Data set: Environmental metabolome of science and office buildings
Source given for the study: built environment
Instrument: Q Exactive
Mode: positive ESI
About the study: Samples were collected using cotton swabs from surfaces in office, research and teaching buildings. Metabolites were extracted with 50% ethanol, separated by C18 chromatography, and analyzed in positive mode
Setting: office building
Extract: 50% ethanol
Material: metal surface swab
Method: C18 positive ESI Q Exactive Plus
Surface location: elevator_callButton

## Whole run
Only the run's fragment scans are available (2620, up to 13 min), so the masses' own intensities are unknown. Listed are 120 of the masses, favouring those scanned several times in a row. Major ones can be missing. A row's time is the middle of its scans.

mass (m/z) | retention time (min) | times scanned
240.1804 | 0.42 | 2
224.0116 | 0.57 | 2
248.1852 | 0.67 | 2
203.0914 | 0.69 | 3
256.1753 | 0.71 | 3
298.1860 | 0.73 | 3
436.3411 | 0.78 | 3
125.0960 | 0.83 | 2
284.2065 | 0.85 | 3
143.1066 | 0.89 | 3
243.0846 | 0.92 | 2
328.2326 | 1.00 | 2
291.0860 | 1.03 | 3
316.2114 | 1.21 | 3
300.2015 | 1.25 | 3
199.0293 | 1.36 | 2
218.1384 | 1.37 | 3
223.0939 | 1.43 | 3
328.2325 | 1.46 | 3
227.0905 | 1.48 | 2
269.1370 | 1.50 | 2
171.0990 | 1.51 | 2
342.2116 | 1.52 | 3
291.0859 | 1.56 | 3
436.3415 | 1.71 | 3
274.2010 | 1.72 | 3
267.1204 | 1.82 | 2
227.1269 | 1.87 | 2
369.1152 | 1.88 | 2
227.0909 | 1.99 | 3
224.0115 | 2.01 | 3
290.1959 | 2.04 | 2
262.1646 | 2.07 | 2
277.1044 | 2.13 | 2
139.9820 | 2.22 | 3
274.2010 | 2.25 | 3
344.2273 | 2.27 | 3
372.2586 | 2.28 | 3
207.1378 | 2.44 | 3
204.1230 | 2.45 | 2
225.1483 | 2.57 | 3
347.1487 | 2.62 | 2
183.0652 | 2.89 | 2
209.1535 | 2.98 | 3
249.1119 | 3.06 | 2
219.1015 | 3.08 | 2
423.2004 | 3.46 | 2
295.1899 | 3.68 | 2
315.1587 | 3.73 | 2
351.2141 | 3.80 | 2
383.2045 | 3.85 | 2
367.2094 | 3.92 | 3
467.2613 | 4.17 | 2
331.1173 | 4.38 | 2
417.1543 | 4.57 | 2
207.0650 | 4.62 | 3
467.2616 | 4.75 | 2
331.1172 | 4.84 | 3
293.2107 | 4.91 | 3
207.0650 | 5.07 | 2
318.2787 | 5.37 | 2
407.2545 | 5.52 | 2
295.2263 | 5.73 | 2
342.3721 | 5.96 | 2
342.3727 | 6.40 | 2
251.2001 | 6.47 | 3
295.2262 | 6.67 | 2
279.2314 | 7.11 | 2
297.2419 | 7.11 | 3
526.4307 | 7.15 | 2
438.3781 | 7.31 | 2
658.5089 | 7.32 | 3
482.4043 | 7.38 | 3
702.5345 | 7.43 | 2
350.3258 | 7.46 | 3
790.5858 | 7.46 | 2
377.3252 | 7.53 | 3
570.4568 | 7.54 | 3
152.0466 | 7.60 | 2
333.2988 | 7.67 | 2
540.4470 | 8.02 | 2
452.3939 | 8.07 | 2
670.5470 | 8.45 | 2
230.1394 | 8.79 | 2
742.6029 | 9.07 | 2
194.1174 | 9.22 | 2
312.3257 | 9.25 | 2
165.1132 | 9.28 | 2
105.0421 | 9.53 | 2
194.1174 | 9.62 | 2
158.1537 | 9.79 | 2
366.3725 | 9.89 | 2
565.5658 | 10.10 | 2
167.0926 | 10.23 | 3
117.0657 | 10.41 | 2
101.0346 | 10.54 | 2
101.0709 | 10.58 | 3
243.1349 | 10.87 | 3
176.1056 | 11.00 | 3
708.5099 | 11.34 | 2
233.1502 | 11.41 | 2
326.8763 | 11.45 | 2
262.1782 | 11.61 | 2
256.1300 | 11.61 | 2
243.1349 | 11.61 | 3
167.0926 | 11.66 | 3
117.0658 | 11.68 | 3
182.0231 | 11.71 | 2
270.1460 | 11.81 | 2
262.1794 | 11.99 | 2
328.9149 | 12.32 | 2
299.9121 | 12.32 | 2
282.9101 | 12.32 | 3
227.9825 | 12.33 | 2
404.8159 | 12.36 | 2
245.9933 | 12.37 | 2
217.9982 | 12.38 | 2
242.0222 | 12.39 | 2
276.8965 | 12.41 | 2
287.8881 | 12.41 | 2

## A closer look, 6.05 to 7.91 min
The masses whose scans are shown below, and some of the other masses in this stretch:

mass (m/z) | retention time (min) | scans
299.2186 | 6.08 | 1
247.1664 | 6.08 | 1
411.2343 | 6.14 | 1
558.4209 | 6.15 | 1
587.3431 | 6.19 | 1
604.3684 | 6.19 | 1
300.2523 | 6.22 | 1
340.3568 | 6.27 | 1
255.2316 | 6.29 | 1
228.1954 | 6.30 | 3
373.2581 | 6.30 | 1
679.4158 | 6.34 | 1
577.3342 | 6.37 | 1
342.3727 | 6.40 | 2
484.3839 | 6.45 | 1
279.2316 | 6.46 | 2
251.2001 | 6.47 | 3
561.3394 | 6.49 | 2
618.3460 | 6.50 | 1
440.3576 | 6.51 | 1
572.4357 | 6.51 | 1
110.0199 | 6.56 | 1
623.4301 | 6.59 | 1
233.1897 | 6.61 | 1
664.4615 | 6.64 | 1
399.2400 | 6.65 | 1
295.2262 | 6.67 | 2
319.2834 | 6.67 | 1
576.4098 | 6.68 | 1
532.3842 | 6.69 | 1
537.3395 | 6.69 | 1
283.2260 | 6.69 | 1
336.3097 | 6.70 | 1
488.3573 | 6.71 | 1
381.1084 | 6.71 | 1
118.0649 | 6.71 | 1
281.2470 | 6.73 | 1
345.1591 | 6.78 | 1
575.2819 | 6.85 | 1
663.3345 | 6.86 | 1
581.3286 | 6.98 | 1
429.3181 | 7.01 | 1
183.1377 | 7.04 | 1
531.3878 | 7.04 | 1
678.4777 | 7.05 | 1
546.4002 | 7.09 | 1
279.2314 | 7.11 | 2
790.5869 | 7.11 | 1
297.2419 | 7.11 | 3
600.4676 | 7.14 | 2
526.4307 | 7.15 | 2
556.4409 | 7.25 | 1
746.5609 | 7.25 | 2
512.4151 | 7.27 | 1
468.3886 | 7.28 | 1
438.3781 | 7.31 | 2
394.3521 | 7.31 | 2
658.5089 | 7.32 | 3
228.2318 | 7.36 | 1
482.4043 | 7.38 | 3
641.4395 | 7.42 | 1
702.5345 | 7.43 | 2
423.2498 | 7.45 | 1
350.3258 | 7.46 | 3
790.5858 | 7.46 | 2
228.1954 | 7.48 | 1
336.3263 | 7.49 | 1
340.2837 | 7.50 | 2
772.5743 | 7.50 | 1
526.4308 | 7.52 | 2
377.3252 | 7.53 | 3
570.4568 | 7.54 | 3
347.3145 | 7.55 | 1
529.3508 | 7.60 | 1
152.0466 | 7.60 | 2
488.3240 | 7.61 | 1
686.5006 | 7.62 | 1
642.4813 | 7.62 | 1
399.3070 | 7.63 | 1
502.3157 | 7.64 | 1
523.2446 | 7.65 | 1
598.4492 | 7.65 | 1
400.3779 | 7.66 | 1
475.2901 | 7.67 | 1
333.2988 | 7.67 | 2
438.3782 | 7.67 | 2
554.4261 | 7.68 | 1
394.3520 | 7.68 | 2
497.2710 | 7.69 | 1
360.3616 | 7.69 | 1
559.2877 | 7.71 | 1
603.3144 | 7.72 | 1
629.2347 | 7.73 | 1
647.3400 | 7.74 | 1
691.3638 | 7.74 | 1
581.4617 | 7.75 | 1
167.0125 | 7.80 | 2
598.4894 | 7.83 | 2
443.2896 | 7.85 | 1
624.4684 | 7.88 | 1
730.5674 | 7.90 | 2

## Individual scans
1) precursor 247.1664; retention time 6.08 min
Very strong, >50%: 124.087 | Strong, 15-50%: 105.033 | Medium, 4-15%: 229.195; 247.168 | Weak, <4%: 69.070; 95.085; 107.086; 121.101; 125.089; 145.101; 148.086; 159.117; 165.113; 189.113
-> Composition C12H19N6+; not identified further. This scan alone may not settle the call. (p = 0.94).
Annotated peaks: 124.087: C6H10N3+ | 247.168: precursor

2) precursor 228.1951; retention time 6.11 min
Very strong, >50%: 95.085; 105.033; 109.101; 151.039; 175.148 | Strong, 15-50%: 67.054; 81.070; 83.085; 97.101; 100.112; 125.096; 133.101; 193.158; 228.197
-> Composition C13H26NO2+; not identified further. (p = 0.98).
Annotated peaks: 67.054: C5H7+ | 81.070: C6H9+ | 83.085: C6H11+ | 95.085: C7H11+ | 97.101: C7H13+ | 100.112: C6H14N+ | 109.101: C8H13+ | 125.096: C8H13O+ | 133.101: C10H13+ | 175.148: C13H19+ | 193.158: C13H21O+ | 228.197: precursor

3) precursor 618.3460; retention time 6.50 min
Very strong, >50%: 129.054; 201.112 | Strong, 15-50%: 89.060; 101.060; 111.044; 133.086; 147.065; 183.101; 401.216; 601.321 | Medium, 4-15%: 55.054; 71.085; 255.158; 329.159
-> [M+NH4]+ of C30H48O12, probably (AA-BD)3 cyclic, O=C1CCCCC(=O)OCCCCOC(=O)CCCCC(=O)OCCCCOC(=O)CCCCC(=O)OCCCCO1. (p = 0.77). Class: Carboxylic acids and derivatives.
Possible structures for C30H48O12 [M+NH4]+ (probability): (AA-BD)3 cyclic, O=C1CCCCC(=O)OCCCCOC(=O)CCCCC(=O)OCCCCOC(=O)CCCCC(=O)OCCCCO1 0.77 | none of these 0.23
Annotated peaks: 55.054: C4H7+ | 71.085: C5H11+ | 89.060: C4H9O2+ | 101.060: C5H9O2+ | 111.044: C6H7O2+ | 129.054: C6H9O3+ | 133.086: C6H13O3+ | 147.065: C6H11O4+ | 183.101: C10H15O3+ | 201.112: C10H17O4+ | 255.158: C14H23O4+ | 329.159: C16H25O7+ | 401.216: C20H33O8+ | 601.321: C30H49O12+

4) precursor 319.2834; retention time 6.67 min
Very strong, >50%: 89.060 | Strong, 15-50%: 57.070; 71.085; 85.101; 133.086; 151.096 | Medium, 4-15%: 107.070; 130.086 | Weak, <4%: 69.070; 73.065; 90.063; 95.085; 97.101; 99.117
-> Neutral formula C18H38O4 ([M+H]+); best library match Triethylene Glycol Monododecyl Ether, SMILES CCCCCCCCCCCCOCCOCCOCCO. The spectrum does not place double bonds or branches.
Annotated peaks: 57.070: C4H9+ | 71.085: C5H11+ | 73.065: C4H9O+ | 85.101: C6H13+ | 97.101: C7H13+ | 99.117: C7H15+ | 107.070: C4H11O3+ | 151.096: C6H15O4+

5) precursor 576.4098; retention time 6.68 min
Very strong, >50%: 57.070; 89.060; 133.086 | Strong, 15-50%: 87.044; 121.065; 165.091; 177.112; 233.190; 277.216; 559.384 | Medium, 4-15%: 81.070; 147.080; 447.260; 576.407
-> [M+NH4]+ of C30H54O9; best candidate, uncertain: Anapoe-X-114, CC(C)(C)CC(C)(C)c1ccc(OCCOCCOCCOCCOCCOCCOCCOCCO)cc1. (p = 0.52).
Possible structures for C30H54O9 [M+NH4]+ (probability): Anapoe-X-114, CC(C)(C)CC(C)(C)c1ccc(OCCOCCOCCOCCOCCOCCOCCOCCO)cc1 0.52 | CCCCCCCCc1ccc(OCCOCCOCCOCCOCCOCCOCCOCCO)cc1 0.11 | none of these 0.37
Annotated peaks: 57.070: C4H9+ | 81.070: C6H9+ | 87.044: C4H7O2+ | 89.060: C4H9O2+ | 121.065: C8H9O+ | 133.086: C6H13O3+ | 147.080: C10H11O+ | 165.091: C10H13O2+ | 177.112: C8H17O4+ | 233.190: C16H25O+ | 277.216: C18H29O2+ | 559.384: C30H55O9+ | 576.407: precursor

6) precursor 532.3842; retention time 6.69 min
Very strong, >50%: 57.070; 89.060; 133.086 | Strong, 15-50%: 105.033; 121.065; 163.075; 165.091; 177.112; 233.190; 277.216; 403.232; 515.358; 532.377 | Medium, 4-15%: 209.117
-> [M+NH4]+ of C28H50O8, probably CC(C)(C)CC(C)(C)c1ccc(OCCOCCOCCOCCOCCOCCOCCO)cc1. (p = 0.74). Class: Benzene and substituted derivatives.
Possible structures for C28H50O8 [M+NH4]+ (probability): CC(C)(C)CC(C)(C)c1ccc(OCCOCCOCCOCCOCCOCCOCCO)cc1 0.74 | none of these 0.26
Annotated peaks: 57.070: C4H9+ (*C(C)(C)C) | 105.033: C7H5O+ | 121.065: C8H9O+ | 163.075: C10H11O2+ | 165.091: C10H13O2+ | 209.117: C12H17O3+ | 233.190: C16H25O+ (*CCOc1ccc(C(C)(C)CC(C)(C)C)cc1) | 277.216: C18H29O2+ (*CCOCCOc1ccc(C(C)(C)CC(C)(C)C)cc1) | 403.232: C20H35O8+ (*c1ccc(OCCOCCOCCOCCOCCOCCOCCO)cc1) | 515.358: C28H51O8+

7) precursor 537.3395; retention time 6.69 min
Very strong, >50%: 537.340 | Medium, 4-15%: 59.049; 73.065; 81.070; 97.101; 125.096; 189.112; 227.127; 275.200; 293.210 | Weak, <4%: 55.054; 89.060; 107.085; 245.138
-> Appears at about the same time as scan 6, and together they fit one molecule, C28H50O8, as [M+NH4]+ there and [M+Na]+ here. [M+Na]+ of C28H50O8, probably CC(C)(C)CC(C)(C)c1ccc(OCCOCCOCCOCCOCCOCCOCCO)cc1. (p = 0.71). Class: Benzene and substituted derivatives. This ion alone may not settle the call.
Annotated peaks: 55.054: C4H7+ | 59.049: C3H7O+ | 73.065: C4H9O+ | 81.070: C6H9+ | 97.101: C7H13+ | 107.085: C8H11+ | 125.096: C8H13O+ | 189.112: C9H17O4+ | 227.127: C12H19O4+ | 245.138: C12H21O5+ | 275.200: C18H27O2+ | 293.210: C18H29O3+ (*OCCOCCOc1ccc(C(C)(C)CC(C)(C)C)cc1) | 537.340: precursor

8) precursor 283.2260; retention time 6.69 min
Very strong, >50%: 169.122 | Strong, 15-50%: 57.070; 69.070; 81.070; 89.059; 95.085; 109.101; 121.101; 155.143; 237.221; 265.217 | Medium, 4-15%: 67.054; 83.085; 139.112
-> Tentatively the lipid FA 17:2;O (C17H30O3, [M+H]+). (p = 0.51).
Annotated peaks: 57.070: C4H9+ | 67.054: C5H7+ | 69.070: C5H9+ | 81.070: C6H9+ | 83.085: C6H11+ | 95.085: C7H11+ | 109.101: C8H13+ | 121.101: C9H13+ | 139.112: C9H15O+ | 155.143: C10H19O+ | 169.122: C10H17O2+ | 237.221: C16H29O+ | 265.217: C17H29O2+

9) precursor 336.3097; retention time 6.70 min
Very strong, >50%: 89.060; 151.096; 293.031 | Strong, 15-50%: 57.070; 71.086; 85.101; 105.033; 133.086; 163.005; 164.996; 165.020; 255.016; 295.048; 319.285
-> Elutes with scan 4, and the two masses fit one molecule, C18H38O4, as [M+H]+ there and [M+NH4]+ here. Tentatively Triethylene Glycol Monododecyl Ether, CCCCCCCCCCCCOCCOCCOCCO or a related isomer (C18H38O4, [M+NH4]+).

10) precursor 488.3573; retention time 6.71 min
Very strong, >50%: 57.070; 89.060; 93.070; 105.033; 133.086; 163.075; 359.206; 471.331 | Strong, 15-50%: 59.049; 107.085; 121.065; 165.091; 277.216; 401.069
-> [M+NH4]+ of C26H46O7, probably CC(C)(C)CC(C)(C)c1ccc(OCCOCCOCCOCCOCCOCCO)cc1. (p = 0.73). Class: Benzene and substituted derivatives. This scan alone may not settle the call.
Possible structures for C26H46O7 [M+NH4]+ (probability): CC(C)(C)CC(C)(C)c1ccc(OCCOCCOCCOCCOCCOCCO)cc1 0.73 | none of these 0.27
Annotated peaks: 57.070: C4H9+ (*C(C)(C)C) | 59.049: C3H7O+ | 93.070: C7H9+ | 105.033: C7H5O+ | 107.085: C8H11+ | 121.065: C8H9O+ | 163.075: C10H11O2+ | 165.091: C10H13O2+ | 359.206: C18H31O7+ (*c1ccc(OCCOCCOCCOCCOCCOCCO)cc1) | 471.331: C26H47O7+

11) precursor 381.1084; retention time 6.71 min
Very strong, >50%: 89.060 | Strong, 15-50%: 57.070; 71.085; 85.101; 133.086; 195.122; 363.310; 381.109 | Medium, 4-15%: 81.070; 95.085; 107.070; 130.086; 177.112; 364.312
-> Fragments with one fitting formula: 133.086 C6H13O3+, 130.086 C6H12NO2+, 107.070 C4H11O3+, 95.085 C7H11+, 89.060 C4H9O2+, 85.101 C6H13+, 81.070 C6H9+, 71.085 C5H11+, 57.070 C4H9+.

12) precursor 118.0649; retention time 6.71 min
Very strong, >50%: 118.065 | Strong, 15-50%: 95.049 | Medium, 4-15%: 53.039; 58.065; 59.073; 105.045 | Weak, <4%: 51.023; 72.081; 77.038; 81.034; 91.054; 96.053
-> Ion formula probably C8H8N+.

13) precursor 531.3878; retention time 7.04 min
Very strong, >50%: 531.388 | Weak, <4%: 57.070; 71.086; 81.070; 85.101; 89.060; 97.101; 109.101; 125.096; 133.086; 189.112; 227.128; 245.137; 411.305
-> Candidate ion formulas, none certain: C29H55O8+, score 0.65. Top candidate: [M+H]+ of C29H54O8. Assuming C29H55O8+: peaks explained: 245.137 C12H21O5+, 227.128 C12H19O4+, 189.112 C9H17O4+, 125.096 C8H13O+, 109.101 C8H13+, 97.101 C7H13+, 85.101 C6H13+, 81.070 C6H9+, 71.086 C5H11+, 57.070 C4H9+.

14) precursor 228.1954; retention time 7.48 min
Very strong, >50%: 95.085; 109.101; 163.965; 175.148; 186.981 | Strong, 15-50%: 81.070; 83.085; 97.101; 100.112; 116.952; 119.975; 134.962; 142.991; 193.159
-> Composition C13H26NO2+; not identified further. (p = 0.99).
Annotated peaks: 81.070: C6H9+ | 83.085: C6H11+ | 95.085: C7H11+ | 97.101: C7H13+ | 100.112: C6H14N+ | 109.101: C8H13+ | 175.148: C13H19+ | 193.159: C13H21O+

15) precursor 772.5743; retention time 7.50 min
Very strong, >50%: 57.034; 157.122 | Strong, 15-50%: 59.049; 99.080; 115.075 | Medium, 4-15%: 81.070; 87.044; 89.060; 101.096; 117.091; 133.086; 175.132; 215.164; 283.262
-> C39H82NO13+; most likely C39H78O13 as [M+NH4]+. No structure assigned. (p = 0.81).
Possible structures for C39H78O13 [M+NH4]+ (probability): C=CCOCC(C)OCC(C)OCC(C)OCC(C)OCC(C)OCC(C)OCC(C)OCC(C)OCC(C)OCC(C)OCC(C)OCC(C)O (in silico) 0.13 | C=CCOC(C)COC(C)COC(C)COC(C)COC(C)COC(C)COC(C)COC(C)COC(C)COC(C)COC(C)COC(C)CO (in silico) 0.06 | none of these 0.81
Annotated peaks: 57.034: C3H5O+ | 59.049: C3H7O+ | 81.070: C6H9+ | 87.044: C4H7O2+ | 89.060: C4H9O2+ | 99.080: C6H11O+ | 101.096: C6H13O+ | 115.075: C6H11O2+ | 117.091: C6H13O2+ | 133.086: C6H13O3+ | 157.122: C9H17O2+ | 175.132: C9H19O3+ | 215.164: C12H23O3+ | 283.262: C18H35O2+

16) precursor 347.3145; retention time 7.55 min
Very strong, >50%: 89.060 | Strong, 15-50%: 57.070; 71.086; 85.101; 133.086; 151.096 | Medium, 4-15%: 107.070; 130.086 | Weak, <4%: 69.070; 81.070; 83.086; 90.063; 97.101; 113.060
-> [M+H]+ of C20H42O4; probably 2-[2-(2-tetradecoxyethoxy)ethoxy]ethanol, CCCCCCCCCCCCCCOCCOCCOCCO or a near isomer. (p = 0.71). Class: Organooxygen compounds.
Annotated peaks: 57.070: C4H9+ | 71.086: C5H11+ | 85.101: C6H13+ | 107.070: C4H11O3+ | 151.096: C6H15O4+

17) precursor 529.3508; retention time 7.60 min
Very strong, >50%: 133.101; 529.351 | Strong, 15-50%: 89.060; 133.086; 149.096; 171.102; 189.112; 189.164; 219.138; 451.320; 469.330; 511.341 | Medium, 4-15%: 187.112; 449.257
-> Losses from the precursor: H2O to 511.341, C2H4O2 to 469.330. Fragments with one fitting formula: 171.102 C9H15O3+, 149.096 C10H13O+, 133.101 C10H13+, 133.086 C6H13O3+, 89.060 C4H9O2+.

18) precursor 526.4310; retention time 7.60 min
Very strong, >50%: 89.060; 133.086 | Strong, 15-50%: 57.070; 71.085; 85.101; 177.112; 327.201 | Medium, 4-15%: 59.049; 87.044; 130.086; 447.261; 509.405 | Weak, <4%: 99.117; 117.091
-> Tentatively CCCCCCCCCCCCCOCCOCCOCCOCCOCCOCCOCCO or a related isomer (C27H56O8, [M+NH4]+). (p = 0.68). Class: Organooxygen compounds.
Annotated peaks: 57.070: C4H9+ | 59.049: C3H7O+ | 71.085: C5H11+ | 85.101: C6H13+ | 87.044: C4H7O2+ | 327.201: C14H31O8+ | 509.405: C27H57O8+

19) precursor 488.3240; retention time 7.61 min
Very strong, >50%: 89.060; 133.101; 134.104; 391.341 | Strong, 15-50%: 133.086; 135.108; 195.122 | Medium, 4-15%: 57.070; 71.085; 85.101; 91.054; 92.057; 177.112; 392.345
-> Tentatively CCCCCCCCCCCCCCOCCOCCOCCOCCOS(=O)(=O)O or a related isomer (C22H46O8S, [M+NH4]+). (p = 0.56).
Annotated peaks: 57.070: C4H9+ | 71.085: C5H11+ | 85.101: C6H13+ | 89.060: C4H9O2+ | 91.054: C7H7+ | 133.086: C6H13O3+ | 133.101: C10H13+ | 177.112: C8H17O4+ | 195.122: C8H19O5+ | 391.341: C22H47O5+

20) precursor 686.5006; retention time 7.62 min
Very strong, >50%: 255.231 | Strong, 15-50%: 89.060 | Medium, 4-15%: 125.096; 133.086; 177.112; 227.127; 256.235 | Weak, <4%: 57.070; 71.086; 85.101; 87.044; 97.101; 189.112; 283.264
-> Tentatively CCCCCCCCCCCCCC(=O)OCCOCCOCCOCCOCCOCCOCCOCCOCCOCCO or a related isomer (C34H68O12, [M+NH4]+). (p = 0.64).
Annotated peaks: 89.060: C4H9O2+ | 125.096: C8H13O+ | 133.086: C6H13O3+ | 177.112: C8H17O4+ | 227.127: C12H19O4+ | 255.231: C16H31O2+

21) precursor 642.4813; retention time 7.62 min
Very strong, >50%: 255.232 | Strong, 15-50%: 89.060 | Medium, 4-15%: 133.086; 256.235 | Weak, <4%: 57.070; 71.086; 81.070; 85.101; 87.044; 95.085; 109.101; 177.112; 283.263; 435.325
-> Fragments with one fitting formula: 133.086 C6H13O3+, 89.060 C4H9O2+.

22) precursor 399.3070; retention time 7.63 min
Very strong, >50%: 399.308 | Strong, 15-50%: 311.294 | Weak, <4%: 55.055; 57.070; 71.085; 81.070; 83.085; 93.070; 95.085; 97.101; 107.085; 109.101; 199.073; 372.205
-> Ion formula probably C21H44NaO5+. This scan alone may not settle the call. (p = 0.70).
Annotated peaks: 57.070: C4H9+ | 71.085: C5H11+ | 81.070: C6H9+ | 83.085: C6H11+ | 95.085: C7H11+ | 109.101: C8H13+ | 311.294: C20H39O2+ | 399.308: precursor

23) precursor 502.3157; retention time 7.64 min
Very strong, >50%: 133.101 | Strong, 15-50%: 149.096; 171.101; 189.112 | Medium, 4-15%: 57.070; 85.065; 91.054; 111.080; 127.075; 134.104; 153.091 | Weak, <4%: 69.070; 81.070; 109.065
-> C29H40O6, [M+NH4]+: c1cc(CCC)ccc1C1OC(CCC)C2OC(c3ccc(CCC)cc3)OC(C(O)CO)C2O1 or an isomer (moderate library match). Class: Benzene and substituted derivatives.
Annotated peaks: 85.065: C5H9O+ | 91.054: C7H7+ | 109.065: C7H9O+ | 133.101: C10H13+ | 149.096: C10H13O+ | 153.091: C9H13O2+ | 171.101: C9H15O3+ | 189.112: C9H17O4+

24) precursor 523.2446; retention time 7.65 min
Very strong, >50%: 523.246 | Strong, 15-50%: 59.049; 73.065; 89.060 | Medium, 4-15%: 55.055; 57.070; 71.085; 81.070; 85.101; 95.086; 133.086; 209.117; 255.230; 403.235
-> Appears at about the same time as scan 23, and the two masses fit one molecule, C29H40O6, as [M+NH4]+ there and [M+K]+ here. So this ion is probably C29H40KO6+.
Annotated peaks: 55.055: C4H7+ | 57.070: C4H9+ | 59.049: C3H7O+ | 71.085: C5H11+ | 73.065: C4H9O+ | 81.070: C6H9+ | 85.101: C6H13+ | 95.086: C7H11+ | 209.117: C12H17O3+ | 523.246: precursor

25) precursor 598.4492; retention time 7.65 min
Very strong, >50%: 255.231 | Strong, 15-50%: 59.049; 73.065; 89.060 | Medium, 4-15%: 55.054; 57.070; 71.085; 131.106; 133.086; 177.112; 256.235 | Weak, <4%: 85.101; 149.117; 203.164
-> [M+NH4]+ of C30H60O10; probably CCCCCCCCCCCCCC(=O)OCCOCCOCCOCCOCCOCCOCCOCCO or a near isomer. (p = 0.71).
Annotated peaks: 55.054: C4H7+ | 57.070: C4H9+ | 59.049: C3H7O+ | 71.085: C5H11+ | 73.065: C4H9O+ | 89.060: C4H9O2+ | 131.106: C7H15O2+ | 133.086: C6H13O3+ | 177.112: C8H17O4+ | 255.231: C16H31O2+

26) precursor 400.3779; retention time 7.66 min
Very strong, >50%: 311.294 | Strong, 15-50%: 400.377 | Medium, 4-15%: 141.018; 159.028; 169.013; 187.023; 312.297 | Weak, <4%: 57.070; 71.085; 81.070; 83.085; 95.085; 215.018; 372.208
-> C24H50NO3+; most likely C24H50NO3 as [M]+. No structure assigned. (p = 0.80).
Possible structures for C24H50NO3 [M]+ (probability): 2-hydroxyethyl-dimethyl-(2-octadecanoyloxyethyl)azanium, CCCCCCCCCCCCCCCCCC(=O)OCC[N+](C)(C)CCO 0.44 | none of these 0.56
Annotated peaks: 311.294: C20H39O2+ | 400.377: precursor

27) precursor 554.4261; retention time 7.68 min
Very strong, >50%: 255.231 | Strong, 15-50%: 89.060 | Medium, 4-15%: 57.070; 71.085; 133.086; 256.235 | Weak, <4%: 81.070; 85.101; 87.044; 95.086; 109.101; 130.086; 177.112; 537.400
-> Tentatively CCCCCCCCCCCCCC(=O)OCCOCCOCCOCCOCCOCCOCCO or a related isomer (C28H56O9, [M+NH4]+). (p = 0.70). Class: Fatty Acyls.
Annotated peaks: 57.070: C4H9+ | 71.085: C5H11+ | 89.060: C4H9O2+ | 133.086: C6H13O3+ | 255.231: C16H31O2+

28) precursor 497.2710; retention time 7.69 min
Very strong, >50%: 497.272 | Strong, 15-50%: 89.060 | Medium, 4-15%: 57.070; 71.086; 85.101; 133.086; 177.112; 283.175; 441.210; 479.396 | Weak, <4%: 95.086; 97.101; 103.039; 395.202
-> C24H42NaO9+; most likely C24H42O9 as [M+Na]+. No structure assigned. This scan alone may not settle the call. (p = 0.84).
Annotated peaks: 57.070: C4H9+ | 71.086: C5H11+ | 85.101: C6H13+ | 89.060: C4H9O2+ | 95.086: C7H11+ | 97.101: C7H13+ | 103.039: C4H7O3+ | 133.086: C6H13O3+ | 177.112: C8H17O4+ | 283.175: C12H27O7+ | 441.210: C20H34NaO9+ | 497.272: precursor

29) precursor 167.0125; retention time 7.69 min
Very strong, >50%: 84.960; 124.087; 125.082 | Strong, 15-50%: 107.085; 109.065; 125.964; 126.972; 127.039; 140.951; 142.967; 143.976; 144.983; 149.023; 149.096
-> Likely inorganic or metal-containing ion. This scan alone may not settle the call. (p = 0.78)

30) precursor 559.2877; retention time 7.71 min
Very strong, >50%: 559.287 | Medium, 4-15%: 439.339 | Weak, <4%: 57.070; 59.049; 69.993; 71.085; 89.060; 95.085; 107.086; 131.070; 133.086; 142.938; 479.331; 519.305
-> Losses from the precursor: SO3 to 479.331. Fragments with one fitting formula: 133.086 C6H13O3+, 131.070 C6H11O3+, 107.086 C8H11+, 95.085 C7H11+, 89.060 C4H9O2+, 71.085 C5H11+, 59.049 C3H7O+, 57.070 C4H9+.

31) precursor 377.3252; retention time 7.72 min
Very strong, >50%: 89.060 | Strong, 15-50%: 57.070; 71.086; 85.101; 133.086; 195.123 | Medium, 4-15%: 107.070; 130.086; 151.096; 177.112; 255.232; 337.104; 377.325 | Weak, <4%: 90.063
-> Tentatively 2-[2-[2-(2-tridecoxyethoxy)ethoxy]ethoxy]ethanol, CCCCCCCCCCCCCOCCOCCOCCOCCO or a related isomer (C21H44O5, [M+H]+). (p = 0.58). Class: Organooxygen compounds.
Annotated peaks: 57.070: C4H9+ | 71.086: C5H11+ | 85.101: C6H13+ | 107.070: C4H11O3+ | 151.096: C6H15O4+ | 195.123: C8H19O5+ | 377.325: precursor

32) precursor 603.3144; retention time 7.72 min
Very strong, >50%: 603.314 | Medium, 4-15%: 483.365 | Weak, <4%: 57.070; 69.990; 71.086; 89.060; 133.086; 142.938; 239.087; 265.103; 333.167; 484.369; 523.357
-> Losses from the precursor: SO3 to 523.357. Fragments with one fitting formula: 133.086 C6H13O3+, 89.060 C4H9O2+, 71.086 C5H11+, 57.070 C4H9+.

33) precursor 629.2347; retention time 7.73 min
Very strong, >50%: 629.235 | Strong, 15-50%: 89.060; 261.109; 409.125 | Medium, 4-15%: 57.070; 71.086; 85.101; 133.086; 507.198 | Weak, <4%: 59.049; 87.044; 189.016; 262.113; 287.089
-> C34H38NaO10+; most likely C34H38O10 as [M+Na]+. No structure assigned. (p = 0.81).
Annotated peaks: 57.070: C4H9+ | 59.049: C3H7O+ | 71.086: C5H11+ | 85.101: C6H13+ | 87.044: C4H7O2+ | 189.016: C8H6NaO4+ | 261.109: C13H18NaO4+ | 287.089: C14H16NaO5+ | 409.125: C21H22NaO7+ | 507.198: C27H32NaO8+ | 629.235: precursor

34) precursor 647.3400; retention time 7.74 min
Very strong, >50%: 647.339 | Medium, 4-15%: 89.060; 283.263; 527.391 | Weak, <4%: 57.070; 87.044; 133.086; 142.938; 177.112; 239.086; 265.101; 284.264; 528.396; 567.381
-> Fragments with one fitting formula: 133.086 C6H13O3+, 89.060 C4H9O2+, 87.044 C4H7O2+.

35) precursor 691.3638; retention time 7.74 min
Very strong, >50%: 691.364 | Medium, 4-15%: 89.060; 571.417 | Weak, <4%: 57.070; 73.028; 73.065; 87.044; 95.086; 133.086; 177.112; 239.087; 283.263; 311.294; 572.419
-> Fragments with one fitting formula: 133.086 C6H13O3+, 95.086 C7H11+, 89.060 C4H9O2+, 87.044 C4H7O2+, 73.065 C4H9O+, 73.028 C3H5O2+, 57.070 C4H9+.

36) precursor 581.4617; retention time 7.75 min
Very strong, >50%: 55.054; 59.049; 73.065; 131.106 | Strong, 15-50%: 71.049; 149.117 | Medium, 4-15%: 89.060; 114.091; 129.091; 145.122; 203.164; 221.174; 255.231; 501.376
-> Ion formula probably C31H65O9+. (p = 0.50).
Annotated peaks: 55.054: C4H7+ | 59.049: C3H7O+ | 71.049: C4H7O+ | 73.065: C4H9O+ | 129.091: C7H13O2+ | 131.106: C7H15O2+ | 145.122: C8H17O2+ | 149.117: C7H17O3+ | 203.164: C11H23O3+ | 221.174: C11H25O4+ | 255.231: C16H31O2+

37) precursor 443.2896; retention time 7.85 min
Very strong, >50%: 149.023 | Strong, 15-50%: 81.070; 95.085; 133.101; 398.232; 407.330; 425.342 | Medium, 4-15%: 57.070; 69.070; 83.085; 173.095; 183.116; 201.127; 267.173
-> Losses from the precursor: C2H7N to 398.232. Fragments with one fitting formula: 133.101 C10H13+, 95.085 C7H11+, 83.085 C6H11+, 81.070 C6H9+, 69.070 C5H9+, 57.070 C4H9+. Candidate ion formulas, none certain: C26H39N2O4+, score 0.27.

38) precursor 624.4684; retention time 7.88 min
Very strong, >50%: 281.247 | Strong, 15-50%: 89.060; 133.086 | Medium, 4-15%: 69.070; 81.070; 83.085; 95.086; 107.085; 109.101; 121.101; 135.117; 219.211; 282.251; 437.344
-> C32H66NO10+; most likely C32H62O10 as [M+NH4]+. No structure assigned. (p = 0.79).
Possible structures for C32H62O10 [M+NH4]+ (probability): CCCCCCC=CCCCCCCCC(=O)OCCOCCOCCOCCOCCOCCOCCOCCO (in silico) 0.20 | none of these 0.80
Annotated peaks: 69.070: C5H9+ | 81.070: C6H9+ | 83.085: C6H11+ | 89.060: C4H9O2+ | 95.086: C7H11+ | 107.085: C8H11+ | 109.101: C8H13+ | 121.101: C9H13+ | 133.086: C6H13O3+ | 135.117: C10H15+ | 219.211: C16H27+ | 281.247: C18H33O2+

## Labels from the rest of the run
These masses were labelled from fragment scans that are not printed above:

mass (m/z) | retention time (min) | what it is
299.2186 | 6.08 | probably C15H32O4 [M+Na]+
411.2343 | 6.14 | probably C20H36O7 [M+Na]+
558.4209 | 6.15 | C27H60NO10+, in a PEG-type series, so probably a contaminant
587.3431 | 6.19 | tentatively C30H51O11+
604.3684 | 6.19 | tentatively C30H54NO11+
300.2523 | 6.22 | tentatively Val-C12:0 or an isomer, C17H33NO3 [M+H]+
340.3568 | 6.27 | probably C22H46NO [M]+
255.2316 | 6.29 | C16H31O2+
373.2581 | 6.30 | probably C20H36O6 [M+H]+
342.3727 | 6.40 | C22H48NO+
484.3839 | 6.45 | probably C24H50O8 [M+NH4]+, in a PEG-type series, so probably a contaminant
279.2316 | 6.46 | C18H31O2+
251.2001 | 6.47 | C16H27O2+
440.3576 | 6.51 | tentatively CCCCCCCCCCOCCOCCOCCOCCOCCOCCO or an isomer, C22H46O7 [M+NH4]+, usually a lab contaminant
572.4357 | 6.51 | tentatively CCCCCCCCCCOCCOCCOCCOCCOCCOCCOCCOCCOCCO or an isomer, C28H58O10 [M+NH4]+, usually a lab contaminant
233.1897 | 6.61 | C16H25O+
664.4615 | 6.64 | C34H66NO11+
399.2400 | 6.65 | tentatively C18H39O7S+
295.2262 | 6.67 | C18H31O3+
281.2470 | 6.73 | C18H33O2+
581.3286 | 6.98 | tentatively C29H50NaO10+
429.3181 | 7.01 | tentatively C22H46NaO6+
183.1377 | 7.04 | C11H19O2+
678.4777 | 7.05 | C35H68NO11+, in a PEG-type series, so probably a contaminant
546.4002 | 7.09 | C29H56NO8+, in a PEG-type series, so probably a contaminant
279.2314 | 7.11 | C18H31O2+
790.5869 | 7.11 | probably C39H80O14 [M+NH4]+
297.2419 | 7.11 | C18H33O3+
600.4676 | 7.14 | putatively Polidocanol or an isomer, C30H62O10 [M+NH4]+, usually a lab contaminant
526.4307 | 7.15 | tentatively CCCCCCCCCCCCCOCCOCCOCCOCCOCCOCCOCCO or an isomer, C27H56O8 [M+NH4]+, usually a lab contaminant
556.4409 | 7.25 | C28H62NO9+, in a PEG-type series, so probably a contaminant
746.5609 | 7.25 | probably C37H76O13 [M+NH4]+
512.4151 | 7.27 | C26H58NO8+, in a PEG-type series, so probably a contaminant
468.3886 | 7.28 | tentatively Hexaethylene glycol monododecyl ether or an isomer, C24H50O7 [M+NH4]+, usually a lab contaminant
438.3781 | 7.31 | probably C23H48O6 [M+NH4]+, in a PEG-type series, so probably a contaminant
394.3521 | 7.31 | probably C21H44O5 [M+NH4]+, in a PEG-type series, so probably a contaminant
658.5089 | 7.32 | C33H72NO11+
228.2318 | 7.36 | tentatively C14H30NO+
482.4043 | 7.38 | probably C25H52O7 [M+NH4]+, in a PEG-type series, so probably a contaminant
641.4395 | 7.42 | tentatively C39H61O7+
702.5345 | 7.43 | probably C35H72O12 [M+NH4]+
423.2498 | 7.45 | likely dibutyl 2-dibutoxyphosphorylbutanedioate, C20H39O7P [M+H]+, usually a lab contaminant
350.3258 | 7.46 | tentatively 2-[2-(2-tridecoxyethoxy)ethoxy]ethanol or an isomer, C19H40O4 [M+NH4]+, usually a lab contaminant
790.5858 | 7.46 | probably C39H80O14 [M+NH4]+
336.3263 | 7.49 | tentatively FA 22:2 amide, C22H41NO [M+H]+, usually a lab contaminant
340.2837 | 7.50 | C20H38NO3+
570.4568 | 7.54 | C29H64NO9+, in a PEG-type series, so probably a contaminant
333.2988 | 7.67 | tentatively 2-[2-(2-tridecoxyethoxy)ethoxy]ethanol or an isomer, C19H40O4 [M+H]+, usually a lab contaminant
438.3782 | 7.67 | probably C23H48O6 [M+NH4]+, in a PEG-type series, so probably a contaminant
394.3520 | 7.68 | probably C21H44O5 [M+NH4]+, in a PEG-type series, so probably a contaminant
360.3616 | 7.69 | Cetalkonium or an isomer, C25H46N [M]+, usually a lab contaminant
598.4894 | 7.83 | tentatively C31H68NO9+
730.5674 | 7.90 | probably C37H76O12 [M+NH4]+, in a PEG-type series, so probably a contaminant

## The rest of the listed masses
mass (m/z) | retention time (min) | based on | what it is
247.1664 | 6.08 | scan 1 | probably C12H19N6+
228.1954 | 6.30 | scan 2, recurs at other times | C13H26NO2+ (perhaps background, or a peak's tail)
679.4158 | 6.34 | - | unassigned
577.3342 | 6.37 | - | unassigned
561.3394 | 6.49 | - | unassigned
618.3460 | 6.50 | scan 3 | likely (AA-BD)3 cyclic, C30H48O12 [M+NH4]+, usually a lab contaminant
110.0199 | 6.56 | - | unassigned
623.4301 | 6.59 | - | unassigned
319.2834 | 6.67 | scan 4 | putatively Triethylene Glycol Monododecyl Ether or an isomer, C18H38O4 [M+H]+, usually a lab contaminant
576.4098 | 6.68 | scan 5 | tentatively Anapoe-X-114, C30H54O9 [M+NH4]+, usually a lab contaminant
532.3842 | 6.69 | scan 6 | likely CC(C)(C)CC(C)(C)c1ccc(OCCOCCOCCOCCOCCOCCOCCO)cc1, C28H50O8 [M+NH4]+, usually a lab contaminant
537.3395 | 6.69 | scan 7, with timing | probably [M+Na]+ of the molecule that gives 532.3842 (C28H50O8), usually a lab contaminant
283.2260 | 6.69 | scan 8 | tentatively FA 17:2;O, C17H30O3 [M+H]+
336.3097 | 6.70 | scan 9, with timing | probably [M+NH4]+ of the molecule that gives 319.2834 (putatively Triethylene Glycol Monododecyl Ether or an isomer), usually a lab contaminant
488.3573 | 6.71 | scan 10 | likely CC(C)(C)CC(C)(C)c1ccc(OCCOCCOCCOCCOCCOCCO)cc1, C26H46O7 [M+NH4]+, usually a lab contaminant
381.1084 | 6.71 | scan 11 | unassigned
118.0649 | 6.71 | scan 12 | tentatively C8H8N+
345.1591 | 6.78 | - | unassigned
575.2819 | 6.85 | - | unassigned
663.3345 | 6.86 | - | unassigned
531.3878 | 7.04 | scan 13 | unassigned
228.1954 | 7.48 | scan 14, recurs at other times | C13H26NO2+ (perhaps background, or a peak's tail)
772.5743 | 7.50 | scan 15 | probably C39H78O13 [M+NH4]+
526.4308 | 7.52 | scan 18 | tentatively CCCCCCCCCCCCCOCCOCCOCCOCCOCCOCCOCCO or an isomer, C27H56O8 [M+NH4]+, usually a lab contaminant
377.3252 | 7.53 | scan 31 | tentatively 2-[2-[2-(2-tridecoxyethoxy)ethoxy]ethoxy]ethanol or an isomer, C21H44O5 [M+H]+, usually a lab contaminant
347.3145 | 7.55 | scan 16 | likely 2-[2-(2-tetradecoxyethoxy)ethoxy]ethanol or an isomer, C20H42O4 [M+H]+, usually a lab contaminant
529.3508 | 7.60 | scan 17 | unassigned
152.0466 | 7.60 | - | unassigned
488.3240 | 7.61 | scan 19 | tentatively CCCCCCCCCCCCCCOCCOCCOCCOCCOS(=O)(=O)O or an isomer, C22H46O8S [M+NH4]+, usually a lab contaminant
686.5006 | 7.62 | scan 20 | tentatively CCCCCCCCCCCCCC(=O)OCCOCCOCCOCCOCCOCCOCCOCCOCCOCCO or an isomer, C34H68O12 [M+NH4]+, usually a lab contaminant
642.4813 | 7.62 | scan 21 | unassigned
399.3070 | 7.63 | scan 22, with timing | probably [M+Na]+ of the molecule that gives 394.3520 (C21H44O5), in a PEG-type series, so probably a contaminant
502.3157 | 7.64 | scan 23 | tentatively CCCc1ccc(C2OC(C(O)CO)C3OC(c4ccc(CCC)cc4)OC(CCC)C3O2)cc1 or an isomer, C29H40O6 [M+NH4]+
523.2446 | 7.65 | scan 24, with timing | probably [M+K]+ of the molecule that gives 502.3157 (C29H40O6)
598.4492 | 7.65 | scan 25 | likely CCCCCCCCCCCCCC(=O)OCCOCCOCCOCCOCCOCCOCCOCCO or an isomer, C30H60O10 [M+NH4]+, usually a lab contaminant
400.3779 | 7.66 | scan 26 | probably C24H50NO3 [M]+
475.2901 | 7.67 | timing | probably [M+H]+ of the molecule that gives 497.2710 (C24H42O9)
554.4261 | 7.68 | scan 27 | tentatively CCCCCCCCCCCCCC(=O)OCCOCCOCCOCCOCCOCCOCCO or an isomer, C28H56O9 [M+NH4]+, usually a lab contaminant
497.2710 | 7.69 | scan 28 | probably C24H42O9 [M+Na]+
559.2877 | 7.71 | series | likely a PEG-type polymer or detergent, one of a series 44.026 Da apart in neutral mass
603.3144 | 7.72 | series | likely a PEG-type polymer or detergent, one of a series 44.026 Da apart in neutral mass
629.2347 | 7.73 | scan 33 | probably C34H38O10 [M+Na]+
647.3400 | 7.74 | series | likely a PEG-type polymer or detergent, one of a series 44.026 Da apart in neutral mass
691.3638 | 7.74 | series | likely a PEG-type polymer or detergent, one of a series 44.026 Da apart in neutral mass
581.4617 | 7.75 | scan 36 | tentatively C31H65O9+
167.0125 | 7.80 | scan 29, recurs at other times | probably an inorganic or metal-containing ion (perhaps background, or a peak's tail)
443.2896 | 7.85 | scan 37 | unassigned
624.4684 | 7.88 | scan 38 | probably C32H62O10 [M+NH4]+

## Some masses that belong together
- At 6.67 min, 2 masses probably come from one molecule, putatively Triethylene Glycol Monododecyl Ether or an isomer (C18H38O4), usually a lab contaminant: 319.2834 [M+H]+ and 336.3097 [M+NH4]+.
- At 6.69 min, 2 masses probably come from one molecule, likely CC(C)(C)CC(C)(C)c1ccc(OCCOCCOCCOCCOCCOCCOCCO)cc1 (C28H50O8), usually a lab contaminant: 532.3842 [M+NH4]+ and 537.3395 [M+Na]+.
- At 7.64 min, 2 masses probably come from one molecule, tentatively CCCc1ccc(C2OC(C(O)CO)C3OC(c4ccc(CCC)cc4)OC(CCC)C3O2)cc1 or an isomer (C29H40O6): 502.3157 [M+NH4]+ and 523.2446 [M+K]+.
- At 7.68 min, 2 masses probably come from one molecule, C21H44O5, in a PEG-type series, so probably a contaminant: 394.3520 [M+NH4]+ and 399.3070 [M+Na]+.
- At 7.69 min, 2 masses probably come from one molecule, C24H42O9: 497.2710 [M+Na]+ and 475.2901 [M+H]+.